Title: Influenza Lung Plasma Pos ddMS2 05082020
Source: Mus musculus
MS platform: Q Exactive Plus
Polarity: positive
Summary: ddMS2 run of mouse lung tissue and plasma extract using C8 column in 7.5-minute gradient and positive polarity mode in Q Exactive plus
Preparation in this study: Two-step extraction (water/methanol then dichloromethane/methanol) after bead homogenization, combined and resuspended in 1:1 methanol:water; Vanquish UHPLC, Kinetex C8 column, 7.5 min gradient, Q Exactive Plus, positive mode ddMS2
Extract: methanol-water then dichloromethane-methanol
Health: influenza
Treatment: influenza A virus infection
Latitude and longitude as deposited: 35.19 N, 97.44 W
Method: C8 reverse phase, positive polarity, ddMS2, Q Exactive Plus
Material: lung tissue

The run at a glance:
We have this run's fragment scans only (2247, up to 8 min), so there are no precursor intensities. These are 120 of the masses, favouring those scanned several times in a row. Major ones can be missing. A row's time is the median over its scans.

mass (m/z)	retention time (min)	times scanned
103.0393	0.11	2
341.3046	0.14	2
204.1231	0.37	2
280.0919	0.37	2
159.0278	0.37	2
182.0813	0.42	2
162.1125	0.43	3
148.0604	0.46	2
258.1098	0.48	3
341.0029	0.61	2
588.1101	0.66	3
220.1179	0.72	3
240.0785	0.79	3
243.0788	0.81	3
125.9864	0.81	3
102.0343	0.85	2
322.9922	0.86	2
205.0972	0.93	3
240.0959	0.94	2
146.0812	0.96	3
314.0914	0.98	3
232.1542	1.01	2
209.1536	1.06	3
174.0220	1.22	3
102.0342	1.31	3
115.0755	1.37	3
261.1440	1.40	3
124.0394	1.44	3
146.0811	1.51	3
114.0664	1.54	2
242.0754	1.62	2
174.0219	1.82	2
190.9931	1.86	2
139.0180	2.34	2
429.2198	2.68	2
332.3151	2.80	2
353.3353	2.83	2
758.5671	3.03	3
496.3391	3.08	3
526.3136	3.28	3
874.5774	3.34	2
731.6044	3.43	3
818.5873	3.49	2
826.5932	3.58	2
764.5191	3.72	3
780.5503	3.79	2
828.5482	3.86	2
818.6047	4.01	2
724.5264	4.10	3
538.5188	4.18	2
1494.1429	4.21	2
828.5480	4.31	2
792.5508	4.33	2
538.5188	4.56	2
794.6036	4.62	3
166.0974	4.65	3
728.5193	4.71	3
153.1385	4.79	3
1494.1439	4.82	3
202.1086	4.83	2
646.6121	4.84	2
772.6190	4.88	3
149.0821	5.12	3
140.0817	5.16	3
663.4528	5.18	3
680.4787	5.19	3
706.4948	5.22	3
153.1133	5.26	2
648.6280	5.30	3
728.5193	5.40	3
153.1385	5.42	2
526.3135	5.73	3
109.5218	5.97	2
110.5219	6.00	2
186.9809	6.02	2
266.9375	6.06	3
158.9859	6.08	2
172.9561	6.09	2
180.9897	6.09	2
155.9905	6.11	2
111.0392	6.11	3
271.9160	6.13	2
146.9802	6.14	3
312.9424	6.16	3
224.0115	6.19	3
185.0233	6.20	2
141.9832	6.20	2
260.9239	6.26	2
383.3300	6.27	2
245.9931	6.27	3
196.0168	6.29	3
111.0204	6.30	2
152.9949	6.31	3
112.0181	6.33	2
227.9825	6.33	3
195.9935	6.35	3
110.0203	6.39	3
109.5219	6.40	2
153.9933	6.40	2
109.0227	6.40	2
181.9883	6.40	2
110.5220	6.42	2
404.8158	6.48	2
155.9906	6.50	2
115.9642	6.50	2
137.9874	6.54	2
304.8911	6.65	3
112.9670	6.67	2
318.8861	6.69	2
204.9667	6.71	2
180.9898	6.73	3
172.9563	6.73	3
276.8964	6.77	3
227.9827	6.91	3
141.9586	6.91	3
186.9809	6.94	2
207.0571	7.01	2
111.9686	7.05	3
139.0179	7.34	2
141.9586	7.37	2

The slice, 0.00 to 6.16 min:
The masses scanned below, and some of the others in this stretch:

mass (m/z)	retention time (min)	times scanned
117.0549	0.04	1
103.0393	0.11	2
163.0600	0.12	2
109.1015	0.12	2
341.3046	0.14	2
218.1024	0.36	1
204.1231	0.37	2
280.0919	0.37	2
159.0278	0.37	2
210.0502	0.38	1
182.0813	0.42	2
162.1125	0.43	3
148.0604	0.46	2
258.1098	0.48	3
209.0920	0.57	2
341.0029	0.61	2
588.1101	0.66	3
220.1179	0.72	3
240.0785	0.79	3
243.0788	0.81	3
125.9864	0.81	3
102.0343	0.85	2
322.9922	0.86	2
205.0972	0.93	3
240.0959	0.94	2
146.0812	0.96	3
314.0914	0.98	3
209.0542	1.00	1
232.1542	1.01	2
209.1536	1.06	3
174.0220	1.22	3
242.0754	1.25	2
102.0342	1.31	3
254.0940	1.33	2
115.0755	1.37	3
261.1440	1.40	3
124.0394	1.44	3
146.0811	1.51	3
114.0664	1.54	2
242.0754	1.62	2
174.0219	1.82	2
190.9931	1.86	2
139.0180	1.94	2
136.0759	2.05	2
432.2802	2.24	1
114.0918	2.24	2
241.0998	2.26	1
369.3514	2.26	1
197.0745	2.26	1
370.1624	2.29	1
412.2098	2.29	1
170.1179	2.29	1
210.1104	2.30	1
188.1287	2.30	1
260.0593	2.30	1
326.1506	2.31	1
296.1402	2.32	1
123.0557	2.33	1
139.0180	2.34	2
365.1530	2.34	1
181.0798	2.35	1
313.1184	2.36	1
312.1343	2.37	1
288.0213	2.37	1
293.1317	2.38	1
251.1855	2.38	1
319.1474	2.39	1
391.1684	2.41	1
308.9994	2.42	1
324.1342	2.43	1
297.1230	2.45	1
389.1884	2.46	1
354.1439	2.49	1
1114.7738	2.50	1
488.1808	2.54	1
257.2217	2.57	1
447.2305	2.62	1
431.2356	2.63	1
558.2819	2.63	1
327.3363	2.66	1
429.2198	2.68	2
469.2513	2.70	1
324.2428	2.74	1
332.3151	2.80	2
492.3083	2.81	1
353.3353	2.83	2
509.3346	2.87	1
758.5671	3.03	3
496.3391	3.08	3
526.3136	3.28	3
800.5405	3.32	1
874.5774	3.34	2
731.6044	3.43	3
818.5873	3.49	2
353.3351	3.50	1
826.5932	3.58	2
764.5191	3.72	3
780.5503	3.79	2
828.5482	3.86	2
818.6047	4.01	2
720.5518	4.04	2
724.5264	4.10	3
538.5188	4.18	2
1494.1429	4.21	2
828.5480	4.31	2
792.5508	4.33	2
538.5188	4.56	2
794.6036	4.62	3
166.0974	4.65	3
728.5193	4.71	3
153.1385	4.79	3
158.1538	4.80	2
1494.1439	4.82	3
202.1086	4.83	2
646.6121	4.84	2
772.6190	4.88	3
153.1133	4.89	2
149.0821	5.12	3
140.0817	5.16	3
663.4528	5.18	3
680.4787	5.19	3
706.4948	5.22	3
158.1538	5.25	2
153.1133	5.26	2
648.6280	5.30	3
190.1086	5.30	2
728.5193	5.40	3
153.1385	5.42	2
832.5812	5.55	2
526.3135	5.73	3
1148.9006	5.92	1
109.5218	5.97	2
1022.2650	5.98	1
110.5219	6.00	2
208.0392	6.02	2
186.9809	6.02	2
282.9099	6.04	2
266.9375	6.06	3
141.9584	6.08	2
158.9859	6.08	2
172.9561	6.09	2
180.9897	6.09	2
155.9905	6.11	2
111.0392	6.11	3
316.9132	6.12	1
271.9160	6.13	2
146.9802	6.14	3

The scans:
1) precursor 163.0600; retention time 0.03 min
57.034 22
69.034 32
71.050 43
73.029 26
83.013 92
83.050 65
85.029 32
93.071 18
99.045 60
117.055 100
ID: Ion formula C6H11O5+; adduct and structure open. Confidence 1.00.
Fragment ions: 57.034 = C3H5O+; 69.034 = C4H5O+ loss of C2H6O4; 71.050 = C4H7O+ loss of C2H4O4; 73.029 = C3H5O2+ loss of C3H6O3; 83.013 = C4H3O2+; 83.050 = C5H7O+ loss of CH4O4; 85.029 = C4H5O2+ loss of C2H6O3; 99.045 = C5H7O2+ loss of CH2O2 + H2O; 117.055 = C5H9O3+ loss of CH2O2

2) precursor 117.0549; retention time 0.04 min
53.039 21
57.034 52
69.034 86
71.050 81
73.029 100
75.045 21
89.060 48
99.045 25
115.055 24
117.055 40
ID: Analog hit: Monomethyl glutaric acid | COC(=O)CCCC(=O)O | [M+H-H2O]+ | delta -12.0000 | -C. 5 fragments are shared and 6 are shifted. That gives C5H9O3+. The scaffold is a hypothesis.
Fragment ions: 53.039 = C4H5+ loss of CH2O2 + H2O; 57.034 = C3H5O+ loss of C2H4O2; 69.034 = C4H5O+ loss of CH4O2; 71.050 = C4H7O+ loss of CH2O2; 73.029 = C3H5O2+ loss of C2H4O; 99.045 = C5H7O2+ loss of H2O; 117.055 = C5H9O3+ precursor

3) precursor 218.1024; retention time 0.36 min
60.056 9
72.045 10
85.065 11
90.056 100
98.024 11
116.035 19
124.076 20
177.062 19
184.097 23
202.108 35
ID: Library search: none. Formula candidates: C9H16NO5+, score 0.71. If right, neutral C9H15NO5, [M+H]+. If C9H16NO5+: assigned product ions: 124.076 C7H10NO+, 116.035 C4H6NO3+, 98.024 C4H4NO2+, 90.056 C3H8NO2+, 85.065 C5H9O+, 72.045 C3H6NO+.

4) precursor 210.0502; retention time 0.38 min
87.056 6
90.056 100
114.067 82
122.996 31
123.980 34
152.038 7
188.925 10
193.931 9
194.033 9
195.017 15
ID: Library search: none. Formula candidates: C8H8N3O4+, score 0.73. If right, neutral C8H7N3O4, [M+H]+. Small ions: 114.067 C4H8N3O+, 90.056 C3H8NO2+, 87.056 C3H7N2O+.

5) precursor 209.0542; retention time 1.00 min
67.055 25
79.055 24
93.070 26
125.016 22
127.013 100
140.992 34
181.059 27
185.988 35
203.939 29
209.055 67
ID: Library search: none. No confident formula. Losses from the precursor: CO to 181.059, C5H8 to 140.992.

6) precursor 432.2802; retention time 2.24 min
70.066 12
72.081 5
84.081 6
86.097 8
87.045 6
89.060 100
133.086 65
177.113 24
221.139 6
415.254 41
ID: [M+NH4]+ of C18H38O10, probably Nonaethylene glycol, OCCOCCOCCOCCOCCOCCOCCOCCOCCO. Confidence 0.86.
Fragment ions: 87.045 = C4H7O2+; 89.060 = C4H9O2+ (*CCOCCO); 133.086 = C6H13O3+ (*CCOCCOCCO); 177.113 = C8H17O4+ (*CCOCCOCCOCCO); 221.139 = C10H21O5+ (*CCOCCOCCOCCOCCO); 415.254 = C18H39O10+ loss of NH3
Structure candidates for C18H38O10 [M+NH4]+, most likely first: Nonaethylene glycol, OCCOCCOCCOCCOCCOCCOCCOCCOCCO (0.86); other (0.14)

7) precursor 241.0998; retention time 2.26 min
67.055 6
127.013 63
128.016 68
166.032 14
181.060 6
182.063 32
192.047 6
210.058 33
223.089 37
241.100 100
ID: Likely iron adduct ion: FeC10H21N2O+. Confidence 0.90.

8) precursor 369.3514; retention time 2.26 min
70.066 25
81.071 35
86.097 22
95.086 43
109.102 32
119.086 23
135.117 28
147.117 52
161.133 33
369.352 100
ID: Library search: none. No confident formula. Small ions: 161.133 C12H17+, 147.117 C11H15+, 135.117 C10H15+, 119.086 C9H11+, 109.102 C8H13+, 95.086 C7H11+, 86.097 C5H12N+, 81.071 C6H9+, 70.066 C4H8N+. Commonly read as 86.097 (leucine or isoleucine immonium), 70.066 (proline immonium), though other structures fit.

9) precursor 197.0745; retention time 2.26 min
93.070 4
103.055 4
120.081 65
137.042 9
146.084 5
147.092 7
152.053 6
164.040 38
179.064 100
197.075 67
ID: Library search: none. Formula candidates: C9H13N2OS+, score 0.81. If right, neutral C9H12N2OS, [M+H]+. If C9H13N2OS+: assigned product ions: 179.064 C9H11N2S+, 152.053 C8H10NS+, 147.092 C9H11N2+, 137.042 C8H9S+, 120.081 C8H10N+. Losses from the precursor: H2O to 179.064.

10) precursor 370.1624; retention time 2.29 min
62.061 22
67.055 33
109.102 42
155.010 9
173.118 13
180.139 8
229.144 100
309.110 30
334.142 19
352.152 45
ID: A weak lead: LPE 9:1;O, C14H28NO8P, [M+H]+. Confidence 0.94.
Fragment ions: 62.061 = C2H8NO+; 67.055 = C5H7+; 109.102 = C8H13+; 155.010 = C3H8O5P+; 173.118 = C9H17O3+; 180.139 = C11H18NO+; 229.144 = C12H21O4+; 309.110 = C12H22O7P+ loss of C2H7NO; 334.142 = C14H25NO6P+ loss of 2 H2O; 352.152 = C14H27NO7P+ loss of H2O

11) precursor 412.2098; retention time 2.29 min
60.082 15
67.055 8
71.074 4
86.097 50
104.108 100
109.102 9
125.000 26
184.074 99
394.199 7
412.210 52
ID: A weak lead: LPC 9:1;O, C17H34NO8P, [M+H]+. Confidence 0.76.
Fragment ions: 60.082 = C3H10N+; 67.055 = C5H7+; 86.097 = C5H12N+; 104.108 = C5H14NO+; 109.102 = C8H13+; 125.000 = C2H6O4P+; 184.074 = C5H15NO4P+; 394.199 = C17H33NO7P+ loss of H2O; 412.210 = C17H35NO8P+ precursor

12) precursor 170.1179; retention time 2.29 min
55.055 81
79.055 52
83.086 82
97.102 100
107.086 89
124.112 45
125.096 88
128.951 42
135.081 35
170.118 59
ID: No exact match. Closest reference: Azelaic acid, O=C(O)CCCCCCCC(=O)O ([M+H-H2O]+ 171.1016), shifted by -0.9840 (+HN -O). (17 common, 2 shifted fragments) That gives C9H16NO2+. The scaffold is a hypothesis.
Fragment ions: 55.055 = C4H7+; 79.055 = C6H7+ loss of C3H9NO2; 83.086 = C6H11+ loss of C3H5NO2; 97.102 = C7H13+ loss of C2H3NO2; 107.086 = C8H11+ loss of CH5NO2; 124.112 = C8H14N+ loss of CH2O2; 125.096 = C8H13O+ loss of CH3NO; 135.081 = C9H11O+ loss of H2O + NH3; 170.118 = C9H16NO2+ precursor

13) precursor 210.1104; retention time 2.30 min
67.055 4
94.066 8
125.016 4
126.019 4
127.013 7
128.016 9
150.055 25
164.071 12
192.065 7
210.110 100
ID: Ion formula C9H17NNaO3+; adduct and structure open. Another ion of the same compound would help confirm this.

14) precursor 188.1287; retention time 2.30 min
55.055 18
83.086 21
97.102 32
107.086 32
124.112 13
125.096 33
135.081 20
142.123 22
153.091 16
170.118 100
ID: Tentatively 9-amino-9-oxononanoic acid, NC(=O)CCCCCCCC(=O)O (C9H17NO3, [M+H]+). Confidence 0.52. Class: Fatty Acyls.
Fragment ions: 55.055 = C4H7+; 83.086 = C6H11+; 97.102 = C7H13+ loss of C2H5NO3; 107.086 = C8H11+; 124.112 = C8H14N+ loss of CH2O2 + H2O; 125.096 = C8H13O+ loss of CH5NO2; 135.081 = C9H11O+ loss of 2 H2O + NH3; 142.123 = C8H16NO+ loss of CH2O2; 153.091 = C9H13O2+ loss of H2O + NH3; 170.118 = C9H16NO2+ loss of H2O
Structure candidates for C9H17NO3 [M+H]+, most likely first: 9-amino-9-oxononanoic acid, NC(=O)CCCCCCCC(=O)O (0.52); 8-amino-7-oxononanoic acid, CC(N)C(=O)CCCCCC(=O)O (0.07); 8-amino-2-methyl-8-oxooctanoic acid, CC(CCCCCC(N)=O)C(=O)O (0.05); other (0.36)

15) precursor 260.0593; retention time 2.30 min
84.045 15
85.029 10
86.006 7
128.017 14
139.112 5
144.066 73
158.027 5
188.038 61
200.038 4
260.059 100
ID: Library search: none. Formula candidates: C10H14NO5S+, score 0.53. If right, neutral C10H13NO5S, [M+H]+. If C10H14NO5S+: assigned product ions: 200.038 C8H10NO3S+, 188.038 C7H10NO3S+, 158.027 C6H8NO2S+, 144.066 C6H10NO3+, 128.017 C5H6NOS+, 86.006 C3H4NS+, 85.029 C4H5O2+, 84.045 C4H6NO+.

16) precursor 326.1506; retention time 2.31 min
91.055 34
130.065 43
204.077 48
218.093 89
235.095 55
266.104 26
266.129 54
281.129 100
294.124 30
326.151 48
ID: Tentative composition C18H20N3O3+. A better scan would help confirm this. Confidence 0.70.
Fragment ions: 91.055 = C7H7+; 130.065 = C9H8N+; 204.077 = C10H10N3O2+; 218.093 = C11H12N3O2+; 235.095 = C11H13N3O3+•; 266.129 = C16H16N3O+ loss of C2H4O2; 281.129 = C17H17N2O2+ loss of CH3NO; 294.124 = C17H16N3O2+ loss of CH4O; 326.151 = C18H20N3O3+ precursor

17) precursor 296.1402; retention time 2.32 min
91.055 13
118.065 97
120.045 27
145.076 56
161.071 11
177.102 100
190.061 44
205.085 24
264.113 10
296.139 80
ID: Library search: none. Formula candidates: C17H18N3O2+, score 0.67. If right, neutral C17H17N3O2, [M+H]+. If C17H18N3O2+: fragment formulas: 264.113 C16H14N3O+, 190.061 C9H8N3O2+, 177.102 C10H13N2O+, 161.071 C9H9N2O+, 145.076 C9H9N2+, 120.045 C7H6NO+, 118.065 C8H8N+, 91.055 C7H7+.

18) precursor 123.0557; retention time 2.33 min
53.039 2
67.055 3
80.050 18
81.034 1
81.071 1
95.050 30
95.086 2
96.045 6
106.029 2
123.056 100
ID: Ion formula C6H7N2O+; adduct and structure open.

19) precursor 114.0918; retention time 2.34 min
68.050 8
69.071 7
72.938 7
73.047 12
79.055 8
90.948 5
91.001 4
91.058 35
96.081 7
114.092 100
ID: Ion C6H12NO+, likely [M+H]+ of C6H11NO; structure open.

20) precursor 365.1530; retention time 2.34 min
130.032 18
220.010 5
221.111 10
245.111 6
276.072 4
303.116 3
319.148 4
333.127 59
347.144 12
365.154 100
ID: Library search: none. Formula candidates: C18H25N2O4S+, score 0.50. If right, neutral C18H24N2O4S, [M+H]+. If C18H25N2O4S+: peaks explained: 347.144 C18H23N2O3S+, 333.127 C17H21N2O3S+, 319.148 C17H23N2O2S+, 303.116 C16H19N2O2S+, 245.111 C14H17N2S+, 221.111 C12H17N2S+, 130.032 C5H8NOS+. Losses from the precursor: H2O to 347.144.

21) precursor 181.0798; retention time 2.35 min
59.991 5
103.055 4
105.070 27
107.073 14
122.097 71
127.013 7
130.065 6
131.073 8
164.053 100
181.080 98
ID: Ion C9H13N2S+, likely [M+H]+ of C9H12N2S; structure open. Confidence 0.88. Class: Benzene and substituted derivatives.
Fragment ions: 59.991 = CH2NS+; 105.070 = C8H9+ loss of CH4N2S; 107.073 = C7H9N+•; 122.097 = C8H12N+ loss of CHNS; 130.065 = C9H8N+; 164.053 = C9H10NS+ loss of NH3; 181.080 = C9H13N2S+ precursor
Structure candidates for C9H12N2S [M+H]+, most likely first: (2,6-dimethylphenyl)thiourea, Cc1cccc(C)c1NC(N)=S (0.45); other (0.55)

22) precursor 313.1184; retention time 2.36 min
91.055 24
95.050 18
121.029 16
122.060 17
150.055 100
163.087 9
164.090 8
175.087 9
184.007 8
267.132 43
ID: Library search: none. No confident formula. Small ions: 122.060 C7H8NO+, 95.050 C6H7O+, 91.055 C7H7+. Commonly read as 91.055 (benzyl or tropylium), though other structures fit.

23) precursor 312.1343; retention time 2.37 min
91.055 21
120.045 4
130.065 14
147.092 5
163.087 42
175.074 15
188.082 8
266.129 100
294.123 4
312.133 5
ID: Ion C17H18N3O3+, likely [M+H]+ of C17H17N3O3; structure open. A better scan would help confirm this. Confidence 0.77.
Fragment ions: 91.055 = C7H7+; 130.065 = C9H8N+; 147.092 = C9H11N2+; 163.087 = C9H11N2O+; 175.074 = C9H9N3O+•; 188.082 = C10H10N3O+; 266.129 = C16H16N3O+ loss of CH2O2; 312.133 = C17H18N3O3+ precursor
Structure candidates for C17H17N3O3 [M+H]+, most likely first: CC(=NNC(=O)C(=O)NCc1ccccc1)c1ccccc1O (in silico) (0.08); N-benzyl-N'-[(E)-1-(4-hydroxyphenyl)ethylideneamino]oxamide, CC(=NNC(=O)C(=O)NCc1ccccc1)c1ccc(O)cc1 (0.03); other (0.89)

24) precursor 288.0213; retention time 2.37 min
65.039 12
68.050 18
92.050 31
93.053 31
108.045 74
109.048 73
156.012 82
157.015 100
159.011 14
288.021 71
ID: Tentative composition C10H11ClN3O3S+. A better scan would help confirm this. Confidence 0.74.
Fragment ions: 65.039 = C5H5+; 68.050 = C4H6N+; 92.050 = C6H6N+; 108.045 = C6H6NO+; 156.012 = C6H6NO2S+; 159.011 = C4H5N3O2S+•; 288.021 = C10H11ClN3O3S+ precursor

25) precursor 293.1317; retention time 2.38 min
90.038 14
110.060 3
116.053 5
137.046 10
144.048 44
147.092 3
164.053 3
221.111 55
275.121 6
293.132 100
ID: Tentative composition C15H21N2O2S+. Confidence 0.64.
Fragment ions: 90.038 = C3H8NS+; 110.060 = C6H8NO+; 116.053 = C5H10NS+; 144.048 = C6H10NOS+; 147.092 = C9H11N2+; 164.053 = C9H10NS+; 221.111 = C12H17N2S+ loss of C3H4O2; 275.121 = C15H19N2OS+ loss of H2O; 293.132 = C15H21N2O2S+ precursor

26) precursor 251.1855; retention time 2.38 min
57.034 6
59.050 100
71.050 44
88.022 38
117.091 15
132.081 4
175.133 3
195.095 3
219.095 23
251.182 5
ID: Ion C12H27O5+, likely [M+H]+ of C12H26O5; structure open. Confidence 0.85. Class: Organooxygen compounds.
Fragment ions: 57.034 = C3H5O+; 59.050 = C3H7O+; 71.050 = C4H7O+; 117.091 = C6H13O2+
Structure candidates for C12H26O5 [M+H]+, most likely first: Tetrapropylene glycol, CC(O)COC(C)COC(C)COC(C)CO (0.32); CC(O)COC(C)COCC(C)OCC(C)O (0.06); CC(O)COCC(C)OC(C)COCC(C)O (0.05); 3-[3-[3-(3-hydroxypropoxy)propoxy]propoxy]propan-1-ol, OCCCOCCCOCCCOCCCO (0.04); 1-[2-[2-(2-hydroxypropoxy)propoxy]propoxy]propan-2-ol, CC(O)COCC(C)OCC(C)OCC(C)O (0.03); other (0.50)

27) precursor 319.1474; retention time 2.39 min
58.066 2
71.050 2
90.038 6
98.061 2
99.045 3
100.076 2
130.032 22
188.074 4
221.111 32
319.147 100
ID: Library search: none. Formula candidates: C17H23N2O2S+, score 0.88. If right, neutral C17H22N2O2S, [M+H]+. If C17H23N2O2S+: assigned product ions: 221.111 C12H17N2S+, 188.074 C8H14NO2S+, 130.032 C5H8NOS+, 100.076 C5H10NO+, 99.045 C5H7O2+, 98.061 C5H8NO+, 90.038 C3H8NS+, 71.050 C4H7O+, 58.066 C3H8N+.

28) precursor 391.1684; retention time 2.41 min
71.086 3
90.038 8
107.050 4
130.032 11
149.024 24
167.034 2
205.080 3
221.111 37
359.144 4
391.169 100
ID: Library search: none. Formula candidates: C20H27N2O4S+, score 0.82. If right, neutral C20H26N2O4S, [M+H]+. If C20H27N2O4S+: fragments: 359.144 C19H23N2O3S+, 221.111 C12H17N2S+, 205.080 C11H13N2S+, 167.034 C8H7O4+, 149.024 C8H5O3+, 130.032 C5H8NOS+, 107.050 C7H7O+, 90.038 C3H8NS+, 71.086 C5H11+.

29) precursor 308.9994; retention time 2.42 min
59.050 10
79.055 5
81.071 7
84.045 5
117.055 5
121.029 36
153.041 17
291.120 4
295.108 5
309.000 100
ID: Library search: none. No confident formula. Small ions: 117.055 C5H9O3+, 84.045 C4H6NO+, 81.071 C6H9+, 79.055 C6H7+, 59.050 C3H7O+.

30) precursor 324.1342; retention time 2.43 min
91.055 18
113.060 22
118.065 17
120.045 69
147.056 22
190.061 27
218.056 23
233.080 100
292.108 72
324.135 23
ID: Ion formula C18H18N3O3+; adduct and structure open. A better scan would help confirm this. Confidence 0.94.
Fragment ions: 91.055 = C7H7+; 113.060 = C6H9O2+; 118.065 = C8H8N+; 120.045 = C7H6NO+; 147.056 = C8H7N2O+; 190.061 = C9H8N3O2+; 218.056 = C10H8N3O3+; 233.080 = C11H11N3O3+•; 292.108 = C17H14N3O2+ loss of CH4O; 324.135 = C18H18N3O3+ precursor

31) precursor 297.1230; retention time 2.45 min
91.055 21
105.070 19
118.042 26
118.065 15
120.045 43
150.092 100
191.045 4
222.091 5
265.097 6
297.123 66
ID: Tentative composition C17H17N2O3+. Confidence 0.87.
Fragment ions: 91.055 = C7H7+; 105.070 = C8H9+; 118.042 = C8H6O+•; 118.065 = C8H8N+; 120.045 = C7H6NO+; 150.092 = C9H12NO+; 191.045 = C9H7N2O3+; 222.091 = C15H12NO+ loss of C2H5NO2; 297.123 = C17H17N2O3+ precursor

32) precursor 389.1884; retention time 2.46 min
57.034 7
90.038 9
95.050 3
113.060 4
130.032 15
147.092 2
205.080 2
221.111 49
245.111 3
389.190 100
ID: Ion C21H29N2O3S+, likely [M+H]+ of C21H28N2O3S; structure open. Confidence 0.84. Class: Benzene and substituted derivatives.
Fragment ions: 57.034 = C3H5O+; 90.038 = C3H8NS+; 95.050 = C6H7O+; 113.060 = C6H9O2+; 130.032 = C5H8NOS+; 147.092 = C9H11N2+; 205.080 = C11H13N2S+; 221.111 = C12H17N2S+; 245.111 = C14H17N2S+; 389.190 = C21H29N2O3S+ precursor

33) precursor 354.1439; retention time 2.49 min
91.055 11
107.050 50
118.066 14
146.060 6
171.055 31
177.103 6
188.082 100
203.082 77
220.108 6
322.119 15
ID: Ion C19H20N3O4+, likely [M+H]+ of C19H19N3O4; structure open. Confidence 0.91.
Fragment ions: 91.055 = C7H7+; 107.050 = C7H7O+; 118.066 = C8H8N+; 146.060 = C9H8NO+; 171.055 = C10H7N2O+; 177.103 = C10H13N2O+; 188.082 = C10H10N3O+; 203.082 = C11H11N2O2+; 220.108 = C11H14N3O2+; 322.119 = C18H16N3O3+ loss of CH4O

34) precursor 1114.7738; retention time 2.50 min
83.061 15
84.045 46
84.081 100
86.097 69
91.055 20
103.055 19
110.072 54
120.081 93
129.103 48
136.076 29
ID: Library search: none. No confident formula. Small ions: 120.081 C8H10N+, 110.072 C5H8N3+, 103.055 C8H7+, 91.055 C7H7+, 86.097 C5H12N+, 84.081 C5H10N+, 84.045 C4H6NO+, 83.061 C4H7N2+. Commonly read as 120.081 (phenylalanine immonium), 110.072 (histidine immonium), 91.055 (benzyl or tropylium), though other structures fit.

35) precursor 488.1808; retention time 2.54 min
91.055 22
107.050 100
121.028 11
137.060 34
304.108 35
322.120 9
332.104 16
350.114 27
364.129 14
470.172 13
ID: Ion C27H26N3O6+, likely [M+H]+ of C27H25N3O6; structure open. Confidence 0.98.
Fragment ions: 91.055 = C7H7+; 107.050 = C7H7O+; 121.028 = C7H5O2+; 137.060 = C8H9O2+; 304.108 = C18H14N3O2+; 322.120 = C18H16N3O3+; 332.104 = C19H14N3O3+; 350.114 = C19H16N3O4+; 470.172 = C27H24N3O5+ loss of H2O

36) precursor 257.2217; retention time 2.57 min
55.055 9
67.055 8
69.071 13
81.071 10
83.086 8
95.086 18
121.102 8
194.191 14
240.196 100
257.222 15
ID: Ion C14H29N2O2+, likely [M+H]+ of C14H28N2O2; structure open. Confidence 0.77. Class: Fatty Acyls.
Fragment ions: 55.055 = C4H7+; 67.055 = C5H7+; 69.071 = C5H9+; 81.071 = C6H9+; 83.086 = C6H11+; 95.086 = C7H11+; 121.102 = C9H13+; 194.191 = C13H24N+ loss of CH5NO2; 240.196 = C14H26NO2+ loss of NH3; 257.222 = C14H29N2O2+ precursor
Structure candidates, most likely first: tetradecanediamide, NC(=O)CCCCCCCCCCCCC(N)=O as [M+H]+ (0.44); 13-cyanotridecanoic acid, N#CCCCCCCCCCCCCC(=O)O as [M+NH4]+ (0.07); other (0.49)

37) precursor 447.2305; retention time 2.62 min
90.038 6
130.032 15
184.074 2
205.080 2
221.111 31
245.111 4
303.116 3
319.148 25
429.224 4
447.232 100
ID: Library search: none. Formula candidates: C24H35N2O4S+, score 0.81. If right, neutral C24H34N2O4S, [M+H]+. If C24H35N2O4S+: fragments: 429.224 C24H33N2O3S+, 319.148 C17H23N2O2S+, 303.116 C16H19N2O2S+, 245.111 C14H17N2S+, 221.111 C12H17N2S+, 205.080 C11H13N2S+, 130.032 C5H8NOS+, 90.038 C3H8NS+. Losses from the precursor: H2O to 429.224.

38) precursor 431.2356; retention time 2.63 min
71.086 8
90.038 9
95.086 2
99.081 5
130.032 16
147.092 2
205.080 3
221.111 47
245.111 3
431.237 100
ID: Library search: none. Formula candidates: C24H35N2O3S+, score 0.83. If right, neutral C24H34N2O3S, [M+H]+. If C24H35N2O3S+: fragment formulas: 245.111 C14H17N2S+, 221.111 C12H17N2S+, 205.080 C11H13N2S+, 147.092 C9H11N2+, 130.032 C5H8NOS+, 99.081 C6H11O+, 95.086 C7H11+, 90.038 C3H8NS+, 71.086 C5H11+.

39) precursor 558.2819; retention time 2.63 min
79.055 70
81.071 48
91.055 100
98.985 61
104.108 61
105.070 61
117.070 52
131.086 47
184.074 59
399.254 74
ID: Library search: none. Formula candidates: C27H45NO9P+, score 0.78. If right, neutral C27H44NO9P, [M+H]+. If C27H45NO9P+: peaks explained: 184.074 C5H15NO4P+, 131.086 C10H11+, 117.070 C9H9+, 105.070 C8H9+, 104.108 C5H14NO+, 98.985 H4O4P+, 91.055 C7H7+, 81.071 C6H9+, 79.055 C6H7+.

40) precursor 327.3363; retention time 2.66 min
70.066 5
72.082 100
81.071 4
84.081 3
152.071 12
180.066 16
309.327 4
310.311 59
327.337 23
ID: Ion C20H43N2O+, likely [M+H]+ of C20H42N2O; structure open. Confidence 0.97.
Fragment ions: 70.066 = C4H8N+; 72.082 = C4H10N+; 81.071 = C6H9+; 310.311 = C20H40NO+ loss of NH3; 327.337 = C20H43N2O+ precursor

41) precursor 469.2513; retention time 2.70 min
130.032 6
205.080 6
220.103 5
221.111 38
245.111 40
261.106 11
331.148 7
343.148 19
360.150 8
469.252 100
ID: Precursor ion composition C20H34FN8O2S+; no structure assigned.
Fragment ions: 130.032 = C5H8NOS+; 205.080 = C11H13N2S+; 220.103 = C7H15FN5S+; 221.111 = C12H17N2S+; 245.111 = C14H17N2S+; 343.148 = C12H20FN8OS+; 360.150 = C12H21FN8O2S+•; 469.252 = C20H34FN8O2S+ precursor

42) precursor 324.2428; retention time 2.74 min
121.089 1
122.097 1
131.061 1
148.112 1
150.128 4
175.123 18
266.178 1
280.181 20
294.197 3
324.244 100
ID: Ion formula C21H30N3+; adduct and structure open. Confidence 0.91. Class: Benzene and substituted derivatives.
Fragment ions: 122.097 = C8H12N+; 131.061 = C8H7N2+; 148.112 = C10H14N+; 150.128 = C10H16N+; 175.123 = C11H15N2+; 280.181 = C18H22N3+ loss of C3H8; 294.197 = C19H24N3+ loss of C2H6; 324.244 = C21H30N3+ precursor

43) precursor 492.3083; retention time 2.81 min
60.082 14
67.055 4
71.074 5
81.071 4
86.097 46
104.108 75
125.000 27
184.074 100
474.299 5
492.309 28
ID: Level 3: LPC 16:2 | C24H46NO7P | [M+H]+. Double-bond position and branching are not determined.
Fragment ions: 60.082 = C3H10N+; 86.097 = C5H12N+; 104.108 = C5H14NO+; 125.000 = C2H6O4P+; 184.074 = C5H15NO4P+; 474.299 = C24H45NO6P+ loss of H2O; 492.309 = C24H47NO7P+ precursor

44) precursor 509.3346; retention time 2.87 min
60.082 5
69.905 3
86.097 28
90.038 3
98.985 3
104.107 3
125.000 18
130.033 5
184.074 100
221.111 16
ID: Elutes with scan 43, and the two masses fit one molecule, C24H46NO7P, as [M+H]+ there and [M+NH4]+ here. So this ion is probably C24H50N2O7P+.
Fragment ions: 60.082 = C3H10N+; 86.097 = C5H12N+; 125.000 = C2H6O4P+; 184.074 = C5H15NO4P+
Structure candidates for C24H49N2O7P [M+H]+, most likely first: CCCCCCCCCCCCCCCC(=O)NC(COP(=O)([O-])OCC[N+](C)(C)C)C(=O)O (0.14); other (0.86)

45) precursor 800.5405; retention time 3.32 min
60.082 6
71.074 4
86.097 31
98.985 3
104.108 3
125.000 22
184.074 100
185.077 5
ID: Ion C43H79NO10P+, likely [M+H]+ of C43H78NO10P; structure open. Confidence 0.76. Class: Glycerophospholipids.
Fragment ions: 60.082 = C3H10N+; 86.097 = C5H12N+; 125.000 = C2H6O4P+; 184.074 = C5H15NO4P+

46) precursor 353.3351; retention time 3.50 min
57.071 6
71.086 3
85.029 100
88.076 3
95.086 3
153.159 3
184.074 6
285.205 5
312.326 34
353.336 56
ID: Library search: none. No confident formula. Small ions: 85.029 C4H5O2+, 57.071 C4H9+.

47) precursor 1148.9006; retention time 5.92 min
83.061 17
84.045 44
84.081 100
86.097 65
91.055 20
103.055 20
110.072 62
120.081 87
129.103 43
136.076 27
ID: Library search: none. No confident formula. Small ions: 120.081 C8H10N+, 110.072 C5H8N3+, 103.055 C8H7+, 91.055 C7H7+, 86.097 C5H12N+, 84.081 C5H10N+, 84.045 C4H6NO+, 83.061 C4H7N2+. Commonly read as 120.081 (phenylalanine immonium), 110.072 (histidine immonium), 91.055 (benzyl or tropylium), though other structures fit.

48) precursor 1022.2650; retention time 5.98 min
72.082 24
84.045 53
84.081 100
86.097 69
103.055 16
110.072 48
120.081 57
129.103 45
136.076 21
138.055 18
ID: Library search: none. No confident formula. Small ions: 129.103 C6H13N2O+, 120.081 C8H10N+, 110.072 C5H8N3+, 103.055 C8H7+, 86.097 C5H12N+, 84.081 C5H10N+, 84.045 C4H6NO+, 72.082 C4H10N+. Commonly read as 120.081 (phenylalanine immonium), 110.072 (histidine immonium), 86.097 (leucine or isoleucine immonium), though other structures fit.

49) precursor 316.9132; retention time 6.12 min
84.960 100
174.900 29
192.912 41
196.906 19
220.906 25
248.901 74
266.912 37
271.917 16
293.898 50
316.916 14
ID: Likely inorganic or metal-containing ion. Confidence 0.80.

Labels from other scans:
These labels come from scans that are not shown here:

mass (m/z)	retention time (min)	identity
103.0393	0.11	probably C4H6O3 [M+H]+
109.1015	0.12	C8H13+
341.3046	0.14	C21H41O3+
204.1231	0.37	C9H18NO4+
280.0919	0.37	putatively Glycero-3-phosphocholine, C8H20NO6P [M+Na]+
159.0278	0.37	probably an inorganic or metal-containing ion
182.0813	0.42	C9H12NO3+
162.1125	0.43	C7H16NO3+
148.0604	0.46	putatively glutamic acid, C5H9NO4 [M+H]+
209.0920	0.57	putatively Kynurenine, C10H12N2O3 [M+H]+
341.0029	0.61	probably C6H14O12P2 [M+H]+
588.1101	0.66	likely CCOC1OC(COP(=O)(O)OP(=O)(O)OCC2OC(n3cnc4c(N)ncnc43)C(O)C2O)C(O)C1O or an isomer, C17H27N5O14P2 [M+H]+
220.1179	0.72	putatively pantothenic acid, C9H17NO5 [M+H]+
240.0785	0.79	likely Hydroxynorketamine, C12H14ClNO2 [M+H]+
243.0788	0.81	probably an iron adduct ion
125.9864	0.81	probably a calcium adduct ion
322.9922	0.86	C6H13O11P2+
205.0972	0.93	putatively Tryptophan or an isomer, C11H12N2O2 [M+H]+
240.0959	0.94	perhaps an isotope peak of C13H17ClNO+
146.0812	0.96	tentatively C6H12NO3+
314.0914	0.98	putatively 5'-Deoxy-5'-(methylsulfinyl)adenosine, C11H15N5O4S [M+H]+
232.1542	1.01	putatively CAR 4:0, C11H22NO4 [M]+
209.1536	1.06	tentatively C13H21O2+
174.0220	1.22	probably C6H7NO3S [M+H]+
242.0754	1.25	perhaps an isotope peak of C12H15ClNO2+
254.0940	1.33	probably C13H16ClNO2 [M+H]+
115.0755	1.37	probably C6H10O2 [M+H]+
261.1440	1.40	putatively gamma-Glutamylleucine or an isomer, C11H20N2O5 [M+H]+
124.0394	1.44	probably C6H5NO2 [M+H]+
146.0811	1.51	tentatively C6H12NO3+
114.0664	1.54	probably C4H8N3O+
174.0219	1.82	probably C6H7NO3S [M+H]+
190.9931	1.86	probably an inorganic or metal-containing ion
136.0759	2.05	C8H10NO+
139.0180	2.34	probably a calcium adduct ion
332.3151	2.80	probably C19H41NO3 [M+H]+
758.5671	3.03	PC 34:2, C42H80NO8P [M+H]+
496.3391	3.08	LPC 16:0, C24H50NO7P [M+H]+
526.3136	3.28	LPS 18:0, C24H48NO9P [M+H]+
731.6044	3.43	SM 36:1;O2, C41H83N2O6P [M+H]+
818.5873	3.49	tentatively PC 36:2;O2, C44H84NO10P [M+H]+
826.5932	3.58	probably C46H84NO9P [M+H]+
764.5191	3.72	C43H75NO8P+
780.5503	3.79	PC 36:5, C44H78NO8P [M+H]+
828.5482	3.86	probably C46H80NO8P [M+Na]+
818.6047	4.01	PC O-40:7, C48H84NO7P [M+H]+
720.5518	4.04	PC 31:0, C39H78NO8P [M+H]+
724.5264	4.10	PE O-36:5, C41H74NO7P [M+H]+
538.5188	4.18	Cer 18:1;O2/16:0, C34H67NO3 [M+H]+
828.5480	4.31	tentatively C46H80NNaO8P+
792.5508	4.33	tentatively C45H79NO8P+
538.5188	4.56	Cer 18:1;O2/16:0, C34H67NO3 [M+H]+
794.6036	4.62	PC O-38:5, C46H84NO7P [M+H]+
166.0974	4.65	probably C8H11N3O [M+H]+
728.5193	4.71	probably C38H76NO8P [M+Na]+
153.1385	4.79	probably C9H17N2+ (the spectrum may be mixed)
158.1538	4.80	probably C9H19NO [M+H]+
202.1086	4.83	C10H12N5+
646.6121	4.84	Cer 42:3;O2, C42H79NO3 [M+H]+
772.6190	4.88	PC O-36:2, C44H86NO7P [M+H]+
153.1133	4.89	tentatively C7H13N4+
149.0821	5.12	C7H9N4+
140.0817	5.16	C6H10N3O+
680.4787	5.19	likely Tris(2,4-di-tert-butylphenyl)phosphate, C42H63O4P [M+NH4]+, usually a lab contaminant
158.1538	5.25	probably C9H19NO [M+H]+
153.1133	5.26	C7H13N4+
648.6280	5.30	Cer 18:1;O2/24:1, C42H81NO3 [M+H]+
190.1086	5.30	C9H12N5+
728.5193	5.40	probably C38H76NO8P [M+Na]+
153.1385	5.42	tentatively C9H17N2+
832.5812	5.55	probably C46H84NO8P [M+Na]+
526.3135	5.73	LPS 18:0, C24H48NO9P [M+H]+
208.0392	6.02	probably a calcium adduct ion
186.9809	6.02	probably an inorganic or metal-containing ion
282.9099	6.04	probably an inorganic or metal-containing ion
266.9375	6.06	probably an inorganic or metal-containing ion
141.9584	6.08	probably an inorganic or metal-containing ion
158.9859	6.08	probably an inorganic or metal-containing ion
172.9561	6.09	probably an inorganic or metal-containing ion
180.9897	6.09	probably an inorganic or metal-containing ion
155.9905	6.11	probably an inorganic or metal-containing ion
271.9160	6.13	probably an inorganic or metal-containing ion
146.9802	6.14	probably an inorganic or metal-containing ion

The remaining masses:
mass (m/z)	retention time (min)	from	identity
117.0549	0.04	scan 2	C5H9O3+
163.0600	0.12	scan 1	C6H11O5+
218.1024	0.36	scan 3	no label
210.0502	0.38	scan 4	no label
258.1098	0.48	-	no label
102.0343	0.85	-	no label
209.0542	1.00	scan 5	no label
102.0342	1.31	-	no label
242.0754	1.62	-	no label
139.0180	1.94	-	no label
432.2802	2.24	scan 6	likely Nonaethylene glycol, C18H38O10 [M+NH4]+, usually a lab contaminant
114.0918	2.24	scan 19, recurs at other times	probably C6H11NO [M+H]+ (perhaps background, or a peak's tail)
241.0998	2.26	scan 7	probably an iron adduct ion
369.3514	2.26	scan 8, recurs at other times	no label (perhaps background, or a peak's tail)
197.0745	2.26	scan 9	no label
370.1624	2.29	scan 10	tentatively LPE 9:1;O, C14H28NO8P [M+H]+
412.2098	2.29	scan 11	tentatively LPC 9:1;O, C17H34NO8P [M+H]+
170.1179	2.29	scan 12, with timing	probably [M+H-H2O]+ of the molecule that gives 188.1287 (tentatively 9-amino-9-oxononanoic acid)
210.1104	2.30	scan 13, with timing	probably [M+Na]+ of the molecule that gives 188.1287 (tentatively 9-amino-9-oxononanoic acid)
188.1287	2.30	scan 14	tentatively 9-amino-9-oxononanoic acid, C9H17NO3 [M+H]+
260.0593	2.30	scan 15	no label
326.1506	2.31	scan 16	tentatively C18H20N3O3+
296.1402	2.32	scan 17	no label
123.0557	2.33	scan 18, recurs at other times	probably C6H7N2O+ (perhaps background, or a peak's tail)
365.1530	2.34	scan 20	no label
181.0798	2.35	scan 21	probably C9H12N2S [M+H]+
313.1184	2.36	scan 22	no label
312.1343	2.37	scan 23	probably C17H17N3O3 [M+H]+
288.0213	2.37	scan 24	tentatively C10H11ClN3O3S+
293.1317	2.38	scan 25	tentatively C15H21N2O2S+
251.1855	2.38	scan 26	probably C12H26O5 [M+H]+
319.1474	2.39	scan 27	no label
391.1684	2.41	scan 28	no label
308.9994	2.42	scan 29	no label
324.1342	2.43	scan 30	probably C18H18N3O3+
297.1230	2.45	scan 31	tentatively C17H17N2O3+
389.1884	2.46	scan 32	probably C21H28N2O3S [M+H]+
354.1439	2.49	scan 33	probably C19H19N3O4 [M+H]+
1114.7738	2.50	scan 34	no label
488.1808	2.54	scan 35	probably C27H25N3O6 [M+H]+
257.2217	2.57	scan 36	probably C14H28N2O2 [M+H]+
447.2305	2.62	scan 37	no label
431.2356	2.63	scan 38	no label
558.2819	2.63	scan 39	no label
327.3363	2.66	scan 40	probably C20H42N2O [M+H]+
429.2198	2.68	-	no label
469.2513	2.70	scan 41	C20H34FN8O2S+
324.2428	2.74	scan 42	C21H30N3+
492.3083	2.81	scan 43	LPC 16:2, C24H46NO7P [M+H]+
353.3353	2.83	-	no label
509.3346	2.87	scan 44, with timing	probably [M+NH4]+ of the molecule that gives 492.3083 (LPC 16:2)
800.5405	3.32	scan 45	probably C43H78NO10P [M+H]+
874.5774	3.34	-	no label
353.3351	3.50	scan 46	no label
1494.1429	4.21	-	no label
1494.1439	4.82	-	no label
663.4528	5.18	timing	probably [M+H]+ of the molecule that gives 680.4787 (likely Tris(2,4-di-tert-butylphenyl)phosphate), usually a lab contaminant
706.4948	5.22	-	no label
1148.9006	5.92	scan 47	no label
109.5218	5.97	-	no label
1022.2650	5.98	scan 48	no label
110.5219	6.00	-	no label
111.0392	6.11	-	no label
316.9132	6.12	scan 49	probably an inorganic or metal-containing ion

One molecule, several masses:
- At 2.30 min, 3 masses probably come from one molecule, tentatively 9-amino-9-oxononanoic acid (C9H17NO3): 188.1287 [M+H]+, 210.1104 [M+Na]+ and 170.1179 [M+H-H2O]+.
- At 2.81 min, 2 masses probably come from one molecule, LPC 16:2 (C24H46NO7P): 492.3083 [M+H]+ and 509.3346 [M+NH4]+.
- At 5.19 min, 2 masses probably come from one molecule, likely Tris(2,4-di-tert-butylphenyl)phosphate (C42H63O4P), usually a lab contaminant: 680.4787 [M+NH4]+ and 663.4528 [M+H]+.